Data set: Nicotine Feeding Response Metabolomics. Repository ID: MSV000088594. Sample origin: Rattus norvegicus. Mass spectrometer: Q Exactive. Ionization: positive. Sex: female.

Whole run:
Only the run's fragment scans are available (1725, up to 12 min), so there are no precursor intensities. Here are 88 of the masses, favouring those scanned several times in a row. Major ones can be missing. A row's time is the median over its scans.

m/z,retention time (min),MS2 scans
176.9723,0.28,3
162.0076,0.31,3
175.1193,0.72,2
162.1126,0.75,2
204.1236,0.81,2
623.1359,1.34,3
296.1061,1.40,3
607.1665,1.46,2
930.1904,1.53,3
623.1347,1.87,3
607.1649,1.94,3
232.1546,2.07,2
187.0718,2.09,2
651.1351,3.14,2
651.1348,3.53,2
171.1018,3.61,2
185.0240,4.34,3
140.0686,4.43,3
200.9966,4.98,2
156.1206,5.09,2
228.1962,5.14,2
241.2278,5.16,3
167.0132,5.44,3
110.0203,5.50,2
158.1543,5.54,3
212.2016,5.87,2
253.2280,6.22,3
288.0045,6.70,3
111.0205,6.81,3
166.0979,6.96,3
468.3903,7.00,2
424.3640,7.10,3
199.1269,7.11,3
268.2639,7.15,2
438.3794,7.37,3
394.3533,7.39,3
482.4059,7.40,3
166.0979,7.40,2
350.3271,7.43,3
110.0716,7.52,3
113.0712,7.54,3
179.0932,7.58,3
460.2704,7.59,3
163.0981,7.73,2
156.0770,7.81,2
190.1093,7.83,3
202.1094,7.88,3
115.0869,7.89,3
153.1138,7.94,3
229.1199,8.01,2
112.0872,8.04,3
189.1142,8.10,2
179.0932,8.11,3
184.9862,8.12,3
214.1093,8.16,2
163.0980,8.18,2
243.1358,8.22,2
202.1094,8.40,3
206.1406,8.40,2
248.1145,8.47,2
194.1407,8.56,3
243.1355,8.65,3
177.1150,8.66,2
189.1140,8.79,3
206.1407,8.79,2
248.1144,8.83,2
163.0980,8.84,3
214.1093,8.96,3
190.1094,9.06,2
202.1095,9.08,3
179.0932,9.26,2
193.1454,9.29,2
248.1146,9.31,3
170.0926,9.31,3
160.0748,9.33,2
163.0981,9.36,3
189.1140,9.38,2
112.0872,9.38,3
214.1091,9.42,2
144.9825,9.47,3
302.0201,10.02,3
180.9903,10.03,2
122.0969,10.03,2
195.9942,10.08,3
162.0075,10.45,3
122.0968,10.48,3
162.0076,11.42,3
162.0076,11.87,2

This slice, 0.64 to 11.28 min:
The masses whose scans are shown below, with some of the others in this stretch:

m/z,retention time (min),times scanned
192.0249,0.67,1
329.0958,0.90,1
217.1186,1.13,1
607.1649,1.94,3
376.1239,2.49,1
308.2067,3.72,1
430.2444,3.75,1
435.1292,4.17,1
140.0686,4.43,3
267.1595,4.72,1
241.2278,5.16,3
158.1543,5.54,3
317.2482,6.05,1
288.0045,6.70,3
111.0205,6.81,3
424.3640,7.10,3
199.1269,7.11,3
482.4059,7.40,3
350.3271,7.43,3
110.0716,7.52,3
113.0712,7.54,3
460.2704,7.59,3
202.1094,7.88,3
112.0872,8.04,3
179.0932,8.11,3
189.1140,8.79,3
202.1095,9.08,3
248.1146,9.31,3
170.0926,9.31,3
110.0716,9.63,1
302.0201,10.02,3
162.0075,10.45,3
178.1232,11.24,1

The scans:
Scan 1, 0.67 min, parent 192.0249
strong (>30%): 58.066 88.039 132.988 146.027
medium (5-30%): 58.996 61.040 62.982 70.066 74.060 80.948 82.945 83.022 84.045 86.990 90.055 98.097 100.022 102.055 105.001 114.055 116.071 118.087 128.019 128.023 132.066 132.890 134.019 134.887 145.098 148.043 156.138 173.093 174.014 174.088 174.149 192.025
Precursor loses C5H7NO3 to 62.982. Low-mass fragments fit 88.039 C3H6NO2+, 84.045 C4H6NO+.

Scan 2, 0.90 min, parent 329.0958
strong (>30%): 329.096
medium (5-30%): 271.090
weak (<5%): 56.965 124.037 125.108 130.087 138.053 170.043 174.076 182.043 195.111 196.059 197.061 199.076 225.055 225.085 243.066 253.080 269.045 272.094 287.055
C11H18N2NaO8+; most likely C11H18N2O8 as [M+Na]+. No structure assigned. Estimated probability 0.99. Class: Carboxylic acids and derivatives.
Ranked candidates for C11H18N2O8 [M+Na]+: O=C(O)CN(CCCN(CC(=O)O)CC(=O)O)CC(=O)O 0.19 | CC(CN(CC(=O)O)CC(=O)O)N(CC(=O)O)CC(=O)O 0.07 | COC(=O)CN(CCN(CC(=O)O)CC(=O)O)CC(=O)O (in silico) 0.03 | other 0.71
Peak assignments: 329.096 = C11H18N2NaO8+ precursor | 271.090 = C9H16N2NaO6+ | 253.080 = C9H14N2NaO5+ | 225.085 = C8H14N2NaO4+ | 196.059 = C7H11NNaO4+ | 195.111 = C8H16N2NaO2+ | 182.043 = C6H9NNaO4+ | 174.076 = C7H12NO4+ | 170.043 = C5H9NNaO4+ | 138.053 = C5H9NNaO2+ | 130.087 = C6H12NO2+ | 125.108 = C7H13N2+ | 124.037 = C4H7NNaO2+

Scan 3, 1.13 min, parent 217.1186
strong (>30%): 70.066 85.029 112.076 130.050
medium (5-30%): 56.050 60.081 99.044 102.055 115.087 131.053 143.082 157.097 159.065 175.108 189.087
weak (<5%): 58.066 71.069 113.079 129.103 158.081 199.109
C9H17N2O4+; most likely C9H16N2O4 as [M+H]+. No structure assigned. Estimated probability 0.97. Class: Carboxylic acids and derivatives.
Ranked candidates for C9H16N2O4 [M+H]+: 2,5-Bis(acetylamino)pentanoic acid, CC(=O)NCCCC(NC(C)=O)C(=O)O 0.29 | N-acetyltheanine, CCNC(=O)CCC(NC(C)=O)C(=O)O 0.08 | other 0.63
Peak assignments: 189.087 = C7H13N2O4+ | 175.108 = C7H15N2O3+ | 159.065 = C7H11O4+ | 157.097 = C7H13N2O2+ | 143.082 = C6H11N2O2+ | 130.050 = C5H8NO3+ | 115.087 = C5H11N2O+ | 112.076 = C6H10NO+ | 102.055 = C4H8NO2+ | 99.044 = C5H7O2+ | 85.029 = C4H5O2+ | 70.066 = C4H8N+ | 60.081 = C3H10N+ | 56.050 = C3H6N+

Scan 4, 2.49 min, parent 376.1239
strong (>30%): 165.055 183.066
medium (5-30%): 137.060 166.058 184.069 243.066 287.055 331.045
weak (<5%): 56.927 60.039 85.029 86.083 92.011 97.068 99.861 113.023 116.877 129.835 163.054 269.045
C15H22NO10+; most likely C15H18O10 as [M+NH4]+. No structure assigned. Estimated probability 0.96. Class: Organooxygen compounds.
Ranked candidates for C15H18O10 [M+NH4]+: O=C(O)CCc1cc(O)cc(OC2OC(C(=O)O)C(O)C(O)C2O)c1 0.08 | O=C(CCc1cc(O)cc(O)c1)OC1OC(C(=O)O)C(O)C(O)C1O (in silico) 0.03 | other 0.89
Peak assignments: 243.066 = C14H11O4+ | 183.066 = C9H11O4+ | 165.055 = C9H9O3+ | 137.060 = C8H9O2+

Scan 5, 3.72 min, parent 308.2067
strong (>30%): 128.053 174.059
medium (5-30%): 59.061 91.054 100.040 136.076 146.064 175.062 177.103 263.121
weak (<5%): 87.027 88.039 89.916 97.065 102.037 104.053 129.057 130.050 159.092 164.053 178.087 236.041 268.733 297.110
Best ion formula, uncertain: C14H30NO6+. This scan alone may not settle the call. Some main peaks are unassigned, so the spectrum may be mixed.

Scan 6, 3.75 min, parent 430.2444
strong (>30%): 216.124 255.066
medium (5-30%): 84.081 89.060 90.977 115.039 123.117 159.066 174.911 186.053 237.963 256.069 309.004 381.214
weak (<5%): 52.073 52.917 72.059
Ion formula C21H36NO8+; adduct and structure open. This scan alone may not settle the call. Some main peaks are unassigned, so the spectrum may be mixed.

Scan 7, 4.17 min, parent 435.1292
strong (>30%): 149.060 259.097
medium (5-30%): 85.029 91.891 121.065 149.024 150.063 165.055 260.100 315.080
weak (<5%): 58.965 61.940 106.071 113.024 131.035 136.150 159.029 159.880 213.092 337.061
C21H23O10+; most likely C21H22O10 as [M+H]+. No structure assigned. Estimated probability 0.93.
Ranked candidates for C21H22O10 [M+H]+: CC(C(=O)c1ccc(OC2OC(C(=O)O)C(O)C(O)C2O)cc1O)c1ccc(O)cc1 0.23 | other 0.77
Peak assignments: 259.097 = C15H15O4+ | 165.055 = C9H9O3+ | 159.029 = C6H7O5+ | 149.060 = C9H9O2+ | 149.024 = C8H5O3+ | 121.065 = C8H9O+ | 113.024 = C5H5O3+ | 85.029 = C4H5O2+

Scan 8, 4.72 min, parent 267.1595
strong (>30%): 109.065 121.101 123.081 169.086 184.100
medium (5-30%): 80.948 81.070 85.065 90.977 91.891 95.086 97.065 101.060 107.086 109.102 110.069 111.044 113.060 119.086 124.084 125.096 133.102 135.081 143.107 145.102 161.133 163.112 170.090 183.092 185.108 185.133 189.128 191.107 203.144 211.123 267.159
Ion formula C15H23O4+; adduct and structure open. Estimated probability 1.00.
Peak assignments: 267.159 = C15H23O4+ precursor | 203.144 = C14H19O+ | 191.107 = C12H15O2+ | 189.128 = C13H17O+ | 185.133 = C14H17+ | 169.086 = C9H13O3+ | 163.112 = C11H15O+ | 161.133 = C12H17+ | 145.102 = C11H13+ | 143.107 = C8H15O2+ | 135.081 = C9H11O+ | 133.102 = C10H13+ | 125.096 = C8H13O+ | 123.081 = C8H11O+ | 121.101 = C9H13+ | 119.086 = C9H11+ | 113.060 = C6H9O2+ | 111.044 = C6H7O2+ | 109.102 = C8H13+ | 109.065 = C7H9O+ | 107.086 = C8H11+ | 101.060 = C5H9O2+ | 97.065 = C6H9O+ | 95.086 = C7H11+ | 85.065 = C5H9O+ | 81.070 = C6H9+

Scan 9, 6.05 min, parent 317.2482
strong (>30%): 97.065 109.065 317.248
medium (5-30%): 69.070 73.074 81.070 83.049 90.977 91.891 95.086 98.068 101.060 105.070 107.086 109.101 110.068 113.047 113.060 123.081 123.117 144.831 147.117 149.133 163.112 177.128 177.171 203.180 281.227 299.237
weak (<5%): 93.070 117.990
C21H33O2+; most likely C21H32O2 as [M+H]+. No structure assigned. Estimated probability 0.98. Class: Steroids and steroid derivatives.
Peak assignments: 317.248 = C21H33O2+ precursor | 299.237 = C21H31O+ | 281.227 = C21H29+ | 203.180 = C15H23+ | 177.128 = C12H17O+ | 163.112 = C11H15O+ | 149.133 = C11H17+ | 147.117 = C11H15+ | 123.117 = C9H15+ | 123.081 = C8H11O+ | 113.060 = C6H9O2+ | 109.101 = C8H13+ | 109.065 = C7H9O+ | 107.086 = C8H11+ | 105.070 = C8H9+ | 101.060 = C5H9O2+ | 97.065 = C6H9O+ | 95.086 = C7H11+ | 93.070 = C7H9+ | 83.049 = C5H7O+ | 81.070 = C6H9+ | 69.070 = C5H9+

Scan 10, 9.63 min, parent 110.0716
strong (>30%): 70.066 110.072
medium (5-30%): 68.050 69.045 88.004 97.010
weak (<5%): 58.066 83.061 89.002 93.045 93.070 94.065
C5H8N3+; most likely C5H7N3 as [M+H]+. No structure assigned. Estimated probability 0.87.
Ranked candidates for C5H7N3 [M+H]+: 2-amino-4-methylpyrimidine, Cc1ccnc(N)n1 0.30 | other 0.70
Peak assignments: 110.072 = C5H8N3+ precursor | 93.045 = C5H5N2+ | 83.061 = C4H7N2+ | 70.066 = C4H8N+ | 69.045 = C3H5N2+ | 68.050 = C4H6N+

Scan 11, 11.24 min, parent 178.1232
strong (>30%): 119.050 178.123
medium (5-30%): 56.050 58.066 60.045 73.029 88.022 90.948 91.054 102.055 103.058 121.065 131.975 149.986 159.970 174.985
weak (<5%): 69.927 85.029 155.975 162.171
Ion formula C11H16NO+; adduct and structure open.

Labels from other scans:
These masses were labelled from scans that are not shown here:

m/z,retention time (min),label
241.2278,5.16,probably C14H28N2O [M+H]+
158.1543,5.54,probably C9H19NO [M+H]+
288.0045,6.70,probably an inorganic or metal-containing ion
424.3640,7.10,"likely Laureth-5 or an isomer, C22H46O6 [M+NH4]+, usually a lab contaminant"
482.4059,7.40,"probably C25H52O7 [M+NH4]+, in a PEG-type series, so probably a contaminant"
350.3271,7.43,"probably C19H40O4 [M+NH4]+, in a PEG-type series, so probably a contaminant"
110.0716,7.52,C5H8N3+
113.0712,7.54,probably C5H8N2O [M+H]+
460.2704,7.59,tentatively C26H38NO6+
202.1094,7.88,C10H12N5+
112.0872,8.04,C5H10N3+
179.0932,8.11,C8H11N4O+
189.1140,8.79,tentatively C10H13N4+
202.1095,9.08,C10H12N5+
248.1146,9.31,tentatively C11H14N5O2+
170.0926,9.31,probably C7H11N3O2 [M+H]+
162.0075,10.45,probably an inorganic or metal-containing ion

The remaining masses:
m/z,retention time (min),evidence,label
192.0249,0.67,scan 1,not assigned
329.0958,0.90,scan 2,probably C11H18N2O8 [M+Na]+
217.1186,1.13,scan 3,probably C9H16N2O4 [M+H]+
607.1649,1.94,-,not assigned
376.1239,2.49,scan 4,probably C15H18O10 [M+NH4]+
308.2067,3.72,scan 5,tentatively C14H30NO6+ (the spectrum may be mixed)
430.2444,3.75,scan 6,probably C21H36NO8+ (the spectrum may be mixed)
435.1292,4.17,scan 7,probably C21H22O10 [M+H]+
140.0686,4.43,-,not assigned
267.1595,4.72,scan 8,C15H23O4+
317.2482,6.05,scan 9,probably C21H32O2 [M+H]+
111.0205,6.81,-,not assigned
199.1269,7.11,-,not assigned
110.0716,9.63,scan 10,probably C5H7N3 [M+H]+
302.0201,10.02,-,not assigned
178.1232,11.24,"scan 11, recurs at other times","probably C11H16NO+ (perhaps background, or a peak's tail)"